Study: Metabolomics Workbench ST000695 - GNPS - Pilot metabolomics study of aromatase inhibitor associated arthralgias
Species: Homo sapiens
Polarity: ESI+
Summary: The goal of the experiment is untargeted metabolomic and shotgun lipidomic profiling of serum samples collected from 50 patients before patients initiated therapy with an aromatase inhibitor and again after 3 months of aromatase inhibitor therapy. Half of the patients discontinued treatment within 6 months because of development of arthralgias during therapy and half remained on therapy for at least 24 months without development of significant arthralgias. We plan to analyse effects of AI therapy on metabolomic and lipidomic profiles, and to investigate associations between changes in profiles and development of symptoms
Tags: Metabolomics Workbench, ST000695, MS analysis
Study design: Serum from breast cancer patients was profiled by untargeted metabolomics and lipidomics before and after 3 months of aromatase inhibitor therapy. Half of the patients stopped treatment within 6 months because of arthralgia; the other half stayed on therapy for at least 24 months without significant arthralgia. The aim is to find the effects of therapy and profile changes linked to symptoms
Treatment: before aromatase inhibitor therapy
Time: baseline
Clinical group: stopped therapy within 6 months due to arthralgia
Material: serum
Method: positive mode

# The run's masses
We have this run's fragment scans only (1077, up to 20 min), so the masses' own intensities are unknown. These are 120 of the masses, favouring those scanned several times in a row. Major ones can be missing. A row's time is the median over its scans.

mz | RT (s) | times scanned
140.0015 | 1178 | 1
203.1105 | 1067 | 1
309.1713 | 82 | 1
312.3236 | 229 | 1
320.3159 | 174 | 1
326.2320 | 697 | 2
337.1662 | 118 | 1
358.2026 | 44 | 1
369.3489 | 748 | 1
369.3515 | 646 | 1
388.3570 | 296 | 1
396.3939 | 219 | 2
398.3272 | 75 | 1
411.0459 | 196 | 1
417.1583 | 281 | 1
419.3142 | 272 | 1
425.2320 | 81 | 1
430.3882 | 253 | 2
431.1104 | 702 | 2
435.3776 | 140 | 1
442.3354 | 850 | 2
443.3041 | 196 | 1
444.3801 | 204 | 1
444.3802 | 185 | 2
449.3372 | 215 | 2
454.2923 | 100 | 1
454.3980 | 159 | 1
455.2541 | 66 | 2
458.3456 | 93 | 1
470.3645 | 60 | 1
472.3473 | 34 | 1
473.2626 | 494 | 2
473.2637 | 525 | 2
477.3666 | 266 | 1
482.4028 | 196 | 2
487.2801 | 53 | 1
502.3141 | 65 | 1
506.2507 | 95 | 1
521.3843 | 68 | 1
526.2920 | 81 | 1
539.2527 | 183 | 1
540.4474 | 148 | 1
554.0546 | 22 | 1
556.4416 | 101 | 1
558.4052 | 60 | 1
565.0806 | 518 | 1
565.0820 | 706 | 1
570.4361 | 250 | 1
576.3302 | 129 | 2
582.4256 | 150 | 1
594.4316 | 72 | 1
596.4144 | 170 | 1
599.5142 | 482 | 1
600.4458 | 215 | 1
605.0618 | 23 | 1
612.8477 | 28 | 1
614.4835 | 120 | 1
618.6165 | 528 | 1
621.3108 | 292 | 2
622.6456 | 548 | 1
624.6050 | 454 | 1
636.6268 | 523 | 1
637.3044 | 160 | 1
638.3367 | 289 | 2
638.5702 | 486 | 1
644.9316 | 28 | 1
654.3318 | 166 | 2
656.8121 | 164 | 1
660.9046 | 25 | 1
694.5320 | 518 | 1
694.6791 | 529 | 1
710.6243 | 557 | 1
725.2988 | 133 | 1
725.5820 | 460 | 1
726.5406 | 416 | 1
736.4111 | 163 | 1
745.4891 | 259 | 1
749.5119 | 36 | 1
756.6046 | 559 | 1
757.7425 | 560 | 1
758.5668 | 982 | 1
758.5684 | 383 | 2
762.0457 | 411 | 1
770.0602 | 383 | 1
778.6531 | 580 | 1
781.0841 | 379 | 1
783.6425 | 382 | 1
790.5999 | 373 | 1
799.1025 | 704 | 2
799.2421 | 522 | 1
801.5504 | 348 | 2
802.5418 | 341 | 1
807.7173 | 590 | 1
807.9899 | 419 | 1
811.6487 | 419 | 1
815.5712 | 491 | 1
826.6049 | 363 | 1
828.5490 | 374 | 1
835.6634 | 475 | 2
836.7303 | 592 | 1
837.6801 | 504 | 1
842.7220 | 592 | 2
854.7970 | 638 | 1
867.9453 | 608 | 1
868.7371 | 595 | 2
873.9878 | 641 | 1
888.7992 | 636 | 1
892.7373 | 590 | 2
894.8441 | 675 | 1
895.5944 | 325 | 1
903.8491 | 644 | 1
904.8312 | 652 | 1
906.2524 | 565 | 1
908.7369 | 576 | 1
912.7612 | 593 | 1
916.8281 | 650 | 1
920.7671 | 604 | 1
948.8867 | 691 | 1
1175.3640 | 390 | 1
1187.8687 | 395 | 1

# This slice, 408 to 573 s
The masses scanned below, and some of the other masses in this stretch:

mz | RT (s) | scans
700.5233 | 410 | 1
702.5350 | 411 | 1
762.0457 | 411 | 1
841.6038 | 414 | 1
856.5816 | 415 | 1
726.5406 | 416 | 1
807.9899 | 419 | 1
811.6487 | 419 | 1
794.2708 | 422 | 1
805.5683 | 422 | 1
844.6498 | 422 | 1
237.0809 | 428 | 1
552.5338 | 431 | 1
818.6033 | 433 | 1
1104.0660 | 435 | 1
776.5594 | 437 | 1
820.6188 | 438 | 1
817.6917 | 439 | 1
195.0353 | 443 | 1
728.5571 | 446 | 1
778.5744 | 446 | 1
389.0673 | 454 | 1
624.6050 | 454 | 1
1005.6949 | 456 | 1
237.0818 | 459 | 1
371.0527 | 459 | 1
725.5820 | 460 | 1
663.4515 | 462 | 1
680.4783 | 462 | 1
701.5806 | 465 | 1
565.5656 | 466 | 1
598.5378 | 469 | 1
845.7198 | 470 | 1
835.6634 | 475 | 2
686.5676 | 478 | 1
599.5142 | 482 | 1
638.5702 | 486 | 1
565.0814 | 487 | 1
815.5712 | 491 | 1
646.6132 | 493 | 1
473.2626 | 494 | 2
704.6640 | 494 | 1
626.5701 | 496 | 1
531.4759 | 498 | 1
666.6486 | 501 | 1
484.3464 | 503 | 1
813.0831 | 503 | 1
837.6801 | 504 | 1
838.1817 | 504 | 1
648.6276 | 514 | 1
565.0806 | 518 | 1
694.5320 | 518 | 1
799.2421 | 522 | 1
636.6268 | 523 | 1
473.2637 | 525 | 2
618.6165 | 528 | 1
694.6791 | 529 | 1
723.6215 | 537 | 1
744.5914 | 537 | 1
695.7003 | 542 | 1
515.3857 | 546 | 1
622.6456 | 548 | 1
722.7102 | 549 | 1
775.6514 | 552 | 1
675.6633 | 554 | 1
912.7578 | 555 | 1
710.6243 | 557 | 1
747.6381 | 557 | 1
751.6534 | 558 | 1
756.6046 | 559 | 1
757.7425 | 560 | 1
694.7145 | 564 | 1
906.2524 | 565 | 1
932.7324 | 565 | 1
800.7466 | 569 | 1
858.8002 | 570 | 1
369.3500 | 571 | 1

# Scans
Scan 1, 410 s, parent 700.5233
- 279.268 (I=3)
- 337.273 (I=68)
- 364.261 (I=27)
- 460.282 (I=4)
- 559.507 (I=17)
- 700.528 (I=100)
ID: A weak lead: PE O-34:3, C39H74NO7P, [M+H]+.
Peaks:
- 700.528 = C39H75NO7P+ (precursor)
- 559.507 = C37H67O3+
- 460.282 = C23H43NO6P+
- 364.261 = C18H39NO4P+
- 337.273 = C21H37O3+

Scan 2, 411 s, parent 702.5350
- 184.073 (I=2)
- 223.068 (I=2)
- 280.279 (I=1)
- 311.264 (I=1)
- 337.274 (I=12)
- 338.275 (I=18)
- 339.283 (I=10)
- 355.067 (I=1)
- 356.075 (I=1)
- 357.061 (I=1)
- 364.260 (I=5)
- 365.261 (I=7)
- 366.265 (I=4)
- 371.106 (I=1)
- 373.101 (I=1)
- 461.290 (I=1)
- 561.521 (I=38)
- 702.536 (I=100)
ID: Ion formula probably C39H75NO7P+. What was isolated is the M+2 isotope of that ion.

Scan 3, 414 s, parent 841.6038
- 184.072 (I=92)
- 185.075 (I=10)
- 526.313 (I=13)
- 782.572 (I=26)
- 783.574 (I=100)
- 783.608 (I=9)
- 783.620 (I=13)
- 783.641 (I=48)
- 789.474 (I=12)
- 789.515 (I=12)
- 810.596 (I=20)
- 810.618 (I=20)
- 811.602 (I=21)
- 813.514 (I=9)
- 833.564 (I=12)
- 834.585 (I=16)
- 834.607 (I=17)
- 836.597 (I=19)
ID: C46H86N2O9P+; most likely C46H82NO9P as [M+NH4]+. No structure assigned.
Peaks:
- 811.602 = C45H84N2O8P+
- 783.574 = C44H82NO8P+•
- 782.572 = C44H81NO8P+
- 526.313 = C24H49NO9P+

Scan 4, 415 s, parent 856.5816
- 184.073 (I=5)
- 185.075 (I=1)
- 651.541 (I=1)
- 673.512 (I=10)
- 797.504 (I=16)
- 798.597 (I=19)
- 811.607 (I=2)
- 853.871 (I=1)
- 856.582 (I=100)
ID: Composition C48H84NNaO8P+; not identified further.

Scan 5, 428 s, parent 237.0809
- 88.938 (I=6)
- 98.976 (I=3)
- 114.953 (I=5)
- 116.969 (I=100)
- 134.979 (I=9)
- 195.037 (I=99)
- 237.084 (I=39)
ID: Likely inorganic or metal-containing ion.

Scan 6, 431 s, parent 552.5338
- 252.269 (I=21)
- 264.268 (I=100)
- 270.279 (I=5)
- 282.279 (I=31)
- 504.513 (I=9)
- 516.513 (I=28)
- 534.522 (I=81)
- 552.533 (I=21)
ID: Cer 18:1;O2/17:0, C35H69NO3, [M+H]+; ceramide by its class-specific fragments.
Peaks:
- 552.533 = C35H70NO3+ (precursor)
- 534.522 = C35H68NO2+
- 516.513 = C35H66NO+
- 504.513 = C34H66NO+
- 282.279 = C18H36NO+
- 270.279 = C17H36NO+
- 264.268 = C18H34N+
- 252.269 = C17H34N+

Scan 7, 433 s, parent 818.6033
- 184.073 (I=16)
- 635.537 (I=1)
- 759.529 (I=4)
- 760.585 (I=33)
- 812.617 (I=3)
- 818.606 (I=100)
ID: Ion formula probably C48H85NO7P+.

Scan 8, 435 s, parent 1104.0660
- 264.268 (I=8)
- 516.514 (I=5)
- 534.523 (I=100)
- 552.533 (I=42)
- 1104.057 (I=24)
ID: Comes out with scan 6, and the two masses fit one molecule, C35H69NO3, as [M+H]+ there and [2M+H]+ here. The ion is then C70H139N2O6+.

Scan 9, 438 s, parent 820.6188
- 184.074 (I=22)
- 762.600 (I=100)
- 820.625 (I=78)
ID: Ion formula probably C48H87NO7P+. A better scan would help confirm this.

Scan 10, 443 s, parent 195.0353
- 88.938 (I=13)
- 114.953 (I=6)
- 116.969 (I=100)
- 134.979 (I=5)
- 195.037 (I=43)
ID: Likely inorganic or metal-containing ion.

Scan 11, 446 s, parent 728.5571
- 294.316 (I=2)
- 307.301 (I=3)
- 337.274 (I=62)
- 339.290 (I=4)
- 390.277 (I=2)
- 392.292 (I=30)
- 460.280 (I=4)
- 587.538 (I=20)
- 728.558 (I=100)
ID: A weak lead: PE O-36:3, C41H78NO7P, [M+H]+.
Peaks:
- 728.558 = C41H79NO7P+ (precursor)
- 587.538 = C39H71O3+
- 460.280 = C23H43NO6P+
- 392.292 = C20H43NO4P+
- 339.290 = C21H39O3+
- 337.274 = C21H37O3+
- 307.301 = C21H39O+

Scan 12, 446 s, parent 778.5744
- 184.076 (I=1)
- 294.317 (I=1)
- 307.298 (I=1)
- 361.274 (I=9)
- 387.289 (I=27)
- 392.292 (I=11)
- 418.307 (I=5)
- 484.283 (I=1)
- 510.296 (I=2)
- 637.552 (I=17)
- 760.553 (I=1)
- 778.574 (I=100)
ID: A weak lead: PE O-40:6, C45H80NO7P, [M+H]+.
Peaks:
- 778.574 = C45H81NO7P+ (precursor)
- 510.296 = C27H45NO6P+
- 418.307 = C22H45NO4P+
- 392.292 = C20H43NO4P+
- 387.289 = C25H39O3+
- 361.274 = C23H37O3+
- 307.298 = C21H39O+

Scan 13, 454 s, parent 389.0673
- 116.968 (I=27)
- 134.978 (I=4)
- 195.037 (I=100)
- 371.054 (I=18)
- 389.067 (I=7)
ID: The ion at 195.037 would be the monomer if this is a proton-bound dimer. Ranked ion formulas (unconfirmed): C13H18N4O6PS+ 0.23.

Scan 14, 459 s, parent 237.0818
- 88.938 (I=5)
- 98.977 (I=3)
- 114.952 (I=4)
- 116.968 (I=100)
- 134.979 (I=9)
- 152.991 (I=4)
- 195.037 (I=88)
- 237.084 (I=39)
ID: Likely inorganic or metal-containing ion.

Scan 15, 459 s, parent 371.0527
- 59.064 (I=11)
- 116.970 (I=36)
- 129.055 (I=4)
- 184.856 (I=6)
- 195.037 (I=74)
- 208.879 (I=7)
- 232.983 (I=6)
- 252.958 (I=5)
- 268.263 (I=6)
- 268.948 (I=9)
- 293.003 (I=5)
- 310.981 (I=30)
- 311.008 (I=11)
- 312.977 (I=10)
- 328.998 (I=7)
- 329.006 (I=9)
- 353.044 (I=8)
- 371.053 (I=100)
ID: Likely metal adduct ion. A better scan would help confirm this.

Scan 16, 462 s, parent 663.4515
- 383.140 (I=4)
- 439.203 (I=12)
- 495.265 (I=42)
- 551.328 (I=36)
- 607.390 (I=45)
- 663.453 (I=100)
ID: [M+H]+, C42H63O4P, CC(C)(C)c1ccc(OP(=O)(Oc2ccc(C(C)(C)C)cc2C(C)(C)C)Oc2ccc(C(C)(C)C)cc2C(C)(C)C)c(C(C)(C)C)c1, Tris(2,4-di-tert-butylphenyl)phosphate [level 2].
Peaks:
- 663.453 = C42H64O4P+ (precursor)
- 607.390 = C38H56O4P+
- 551.328 = C34H48O4P+
- 495.265 = C30H40O4P+
- 439.203 = C26H32O4P+
- 383.140 = C22H24O4P+

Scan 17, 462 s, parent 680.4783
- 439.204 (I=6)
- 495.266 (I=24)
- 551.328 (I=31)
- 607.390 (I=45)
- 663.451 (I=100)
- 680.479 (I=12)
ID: Elutes with scan 16, and together they fit one molecule, C42H63O4P, as [M+H]+ there and [M+NH4]+ here. [M+NH4]+ of C42H63O4P; probably Tris(2,4-di-tert-butylphenyl)phosphate, CC(C)(C)c1ccc(OP(=O)(Oc2ccc(C(C)(C)C)cc2C(C)(C)C)Oc2ccc(C(C)(C)C)cc2C(C)(C)C)c(C(C)(C)C)c1 or a near isomer. Class: Organic phosphoric acids and derivatives.
Peaks:
- 680.479 = C42H67NO4P+ (precursor)
- 663.451 = C42H64O4P+
- 607.390 = C38H56O4P+
- 551.328 = C34H48O4P+
- 495.266 = C30H40O4P+
- 439.204 = C26H32O4P+
Candidates for C42H63O4P [M+NH4]+, with the chance of each:
- Tris(2,4-di-tert-butylphenyl)phosphate, CC(C)(C)c1ccc(OP(=O)(Oc2ccc(C(C)(C)C)cc2C(C)(C)C)Oc2ccc(C(C)(C)C)cc2C(C)(C)C)c(C(C)(C)C)c1, p=0.36
- tris(3,5-ditert-butylphenyl) phosphate, CC(C)(C)c1cc(OP(=O)(Oc2cc(C(C)(C)C)cc(C(C)(C)C)c2)Oc2cc(C(C)(C)C)cc(C(C)(C)C)c2)cc(C(C)(C)C)c1, p=0.04
- not listed, p=0.60

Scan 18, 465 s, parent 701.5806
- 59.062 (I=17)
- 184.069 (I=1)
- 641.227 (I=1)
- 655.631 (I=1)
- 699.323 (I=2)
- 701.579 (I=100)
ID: Composition C43H77N2O5+; not identified further. Another ion of the same compound would help confirm this.

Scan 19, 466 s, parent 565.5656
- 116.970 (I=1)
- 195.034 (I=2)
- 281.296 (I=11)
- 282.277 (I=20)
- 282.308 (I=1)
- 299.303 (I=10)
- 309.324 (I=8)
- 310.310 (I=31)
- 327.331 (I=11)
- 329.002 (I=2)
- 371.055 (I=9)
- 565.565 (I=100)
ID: Ion formula probably C36H73N2O2+. This spectrum alone may not be enough to confirm it.

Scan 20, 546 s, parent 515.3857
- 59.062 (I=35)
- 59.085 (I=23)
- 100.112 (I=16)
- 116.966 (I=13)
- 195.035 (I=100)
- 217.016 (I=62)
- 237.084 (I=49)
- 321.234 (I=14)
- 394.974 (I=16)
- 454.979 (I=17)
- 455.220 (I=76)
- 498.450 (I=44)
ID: Low-mass fragments fit 100.112 C6H14N+, 59.085 C4H11+.

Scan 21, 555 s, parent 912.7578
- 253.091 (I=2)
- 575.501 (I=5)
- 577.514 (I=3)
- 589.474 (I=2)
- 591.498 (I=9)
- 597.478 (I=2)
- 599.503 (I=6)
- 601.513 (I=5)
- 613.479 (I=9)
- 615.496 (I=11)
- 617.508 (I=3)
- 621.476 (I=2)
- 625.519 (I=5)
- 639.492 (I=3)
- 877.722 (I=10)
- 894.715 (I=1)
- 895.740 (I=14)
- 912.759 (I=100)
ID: Neutral losses: H2O + NH3 to 877.722. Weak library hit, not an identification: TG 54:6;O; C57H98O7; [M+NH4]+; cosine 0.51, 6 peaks.

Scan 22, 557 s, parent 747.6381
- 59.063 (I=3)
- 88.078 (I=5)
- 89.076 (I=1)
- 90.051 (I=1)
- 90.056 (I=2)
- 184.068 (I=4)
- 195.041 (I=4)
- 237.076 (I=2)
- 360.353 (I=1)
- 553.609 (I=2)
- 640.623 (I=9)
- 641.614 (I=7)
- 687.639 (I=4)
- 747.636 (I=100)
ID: Ion formula probably C42H88N2O6P+. A better scan would help confirm this.

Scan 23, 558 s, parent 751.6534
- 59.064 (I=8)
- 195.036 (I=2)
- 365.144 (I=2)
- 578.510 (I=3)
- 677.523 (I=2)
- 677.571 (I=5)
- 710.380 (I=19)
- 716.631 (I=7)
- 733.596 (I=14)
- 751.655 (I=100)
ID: Ion formula probably C45H87N2O6+. Another ion of the same compound would help confirm this.

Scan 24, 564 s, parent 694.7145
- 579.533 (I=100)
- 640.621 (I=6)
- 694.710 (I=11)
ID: Likely inorganic or metal-containing ion.

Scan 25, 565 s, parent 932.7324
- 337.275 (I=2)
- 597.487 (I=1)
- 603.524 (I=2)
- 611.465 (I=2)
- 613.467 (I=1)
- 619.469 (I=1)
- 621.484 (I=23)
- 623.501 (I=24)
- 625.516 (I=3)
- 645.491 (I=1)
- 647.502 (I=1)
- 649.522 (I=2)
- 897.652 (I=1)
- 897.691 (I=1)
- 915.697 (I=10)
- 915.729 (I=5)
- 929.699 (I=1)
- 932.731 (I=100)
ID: Ion formula probably C59H98NO7+.

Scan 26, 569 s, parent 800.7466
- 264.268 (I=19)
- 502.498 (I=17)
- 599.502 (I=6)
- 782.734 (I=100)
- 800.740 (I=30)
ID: Ion formula probably C52H98NO4+. A better scan would help confirm this.

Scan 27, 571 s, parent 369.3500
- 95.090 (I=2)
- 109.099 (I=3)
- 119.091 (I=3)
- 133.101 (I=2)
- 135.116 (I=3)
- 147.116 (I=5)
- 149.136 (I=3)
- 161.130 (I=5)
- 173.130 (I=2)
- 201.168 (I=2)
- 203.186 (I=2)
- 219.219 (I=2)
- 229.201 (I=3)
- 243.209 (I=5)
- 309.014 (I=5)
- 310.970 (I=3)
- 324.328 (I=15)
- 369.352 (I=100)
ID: Ion formula probably C27H45+.

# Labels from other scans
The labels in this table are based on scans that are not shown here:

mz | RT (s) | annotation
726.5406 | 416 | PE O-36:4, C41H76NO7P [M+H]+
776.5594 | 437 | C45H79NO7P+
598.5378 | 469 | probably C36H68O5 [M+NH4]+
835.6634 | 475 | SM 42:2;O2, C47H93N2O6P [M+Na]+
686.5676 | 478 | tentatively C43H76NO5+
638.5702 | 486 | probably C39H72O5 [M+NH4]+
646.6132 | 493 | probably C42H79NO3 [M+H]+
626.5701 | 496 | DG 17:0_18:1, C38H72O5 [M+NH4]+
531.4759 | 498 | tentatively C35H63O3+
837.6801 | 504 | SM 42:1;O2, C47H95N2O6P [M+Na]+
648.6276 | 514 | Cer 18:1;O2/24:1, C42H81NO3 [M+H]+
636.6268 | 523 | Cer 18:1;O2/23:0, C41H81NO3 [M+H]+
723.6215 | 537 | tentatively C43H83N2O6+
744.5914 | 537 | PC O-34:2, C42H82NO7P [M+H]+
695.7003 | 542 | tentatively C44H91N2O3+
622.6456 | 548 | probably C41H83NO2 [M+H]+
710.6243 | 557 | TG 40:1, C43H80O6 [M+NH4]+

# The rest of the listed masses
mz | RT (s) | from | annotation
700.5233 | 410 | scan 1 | tentatively PE O-34:3, C39H74NO7P [M+H]+
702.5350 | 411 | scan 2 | perhaps an isotope peak of C39H75NO7P+
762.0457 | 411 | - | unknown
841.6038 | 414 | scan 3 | probably C46H82NO9P [M+NH4]+
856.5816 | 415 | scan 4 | probably C48H84NNaO8P+
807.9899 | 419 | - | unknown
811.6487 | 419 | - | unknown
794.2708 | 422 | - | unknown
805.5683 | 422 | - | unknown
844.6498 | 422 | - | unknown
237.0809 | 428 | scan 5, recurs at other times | probably an inorganic or metal-containing ion (perhaps background, or a peak's tail)
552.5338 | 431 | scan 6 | Cer 18:1;O2/17:0, C35H69NO3 [M+H]+
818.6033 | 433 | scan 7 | tentatively C48H85NO7P+
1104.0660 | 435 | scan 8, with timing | probably [2M+H]+ of the molecule that gives 552.5338 (Cer 18:1;O2/17:0)
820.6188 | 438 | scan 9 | tentatively C48H87NO7P+
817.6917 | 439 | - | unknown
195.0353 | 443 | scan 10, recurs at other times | probably an inorganic or metal-containing ion (perhaps background, or a peak's tail)
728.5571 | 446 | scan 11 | tentatively PE O-36:3, C41H78NO7P [M+H]+
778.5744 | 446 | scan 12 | tentatively PE O-40:6, C45H80NO7P [M+H]+
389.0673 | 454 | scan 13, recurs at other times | unknown (perhaps background, or a peak's tail)
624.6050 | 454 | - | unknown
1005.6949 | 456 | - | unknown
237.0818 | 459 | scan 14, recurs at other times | probably an inorganic or metal-containing ion (perhaps background, or a peak's tail)
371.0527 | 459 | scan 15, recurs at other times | probably a metal adduct ion (perhaps background, or a peak's tail)
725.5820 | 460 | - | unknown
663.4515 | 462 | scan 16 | putatively Tris(2,4-di-tert-butylphenyl)phosphate, C42H63O4P [M+H]+, usually a lab contaminant
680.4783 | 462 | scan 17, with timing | probably [M+NH4]+ of the molecule that gives 663.4515 (putatively Tris(2,4-di-tert-butylphenyl)phosphate), usually a lab contaminant
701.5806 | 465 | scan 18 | probably C43H77N2O5+
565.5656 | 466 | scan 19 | tentatively C36H73N2O2+
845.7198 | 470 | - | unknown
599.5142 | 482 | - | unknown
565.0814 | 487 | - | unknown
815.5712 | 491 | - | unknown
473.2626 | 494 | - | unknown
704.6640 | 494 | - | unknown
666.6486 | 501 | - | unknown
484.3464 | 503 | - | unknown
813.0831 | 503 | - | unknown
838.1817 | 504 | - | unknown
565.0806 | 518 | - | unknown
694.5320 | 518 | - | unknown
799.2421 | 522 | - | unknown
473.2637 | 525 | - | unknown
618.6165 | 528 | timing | probably [M+H-H2O]+ of the molecule that gives 636.6268 (Cer 18:1;O2/23:0)
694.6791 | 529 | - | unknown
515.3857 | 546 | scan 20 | unknown
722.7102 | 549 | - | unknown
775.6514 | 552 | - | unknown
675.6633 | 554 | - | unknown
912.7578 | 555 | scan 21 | unknown
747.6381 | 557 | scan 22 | tentatively C42H88N2O6P+
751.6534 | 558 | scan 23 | tentatively C45H87N2O6+
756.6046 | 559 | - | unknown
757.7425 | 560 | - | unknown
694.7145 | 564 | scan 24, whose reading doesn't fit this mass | unknown
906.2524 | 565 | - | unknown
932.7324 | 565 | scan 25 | tentatively C59H98NO7+
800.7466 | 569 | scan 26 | tentatively C52H98NO4+
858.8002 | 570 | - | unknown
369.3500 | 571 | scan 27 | tentatively C27H45+

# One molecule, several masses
- At 431 s, 2 masses probably come from one molecule, Cer 18:1;O2/17:0 (C35H69NO3): 552.5338 [M+H]+ and 1104.0660 [2M+H]+.
- At 462 s, 2 masses probably come from one molecule, putatively Tris(2,4-di-tert-butylphenyl)phosphate (C42H63O4P), usually a lab contaminant: 663.4515 [M+H]+ and 680.4783 [M+NH4]+.
- At 523 s, 2 masses probably come from one molecule, Cer 18:1;O2/23:0 (C41H81NO3): 636.6268 [M+H]+ and 618.6165 [M+H-H2O]+.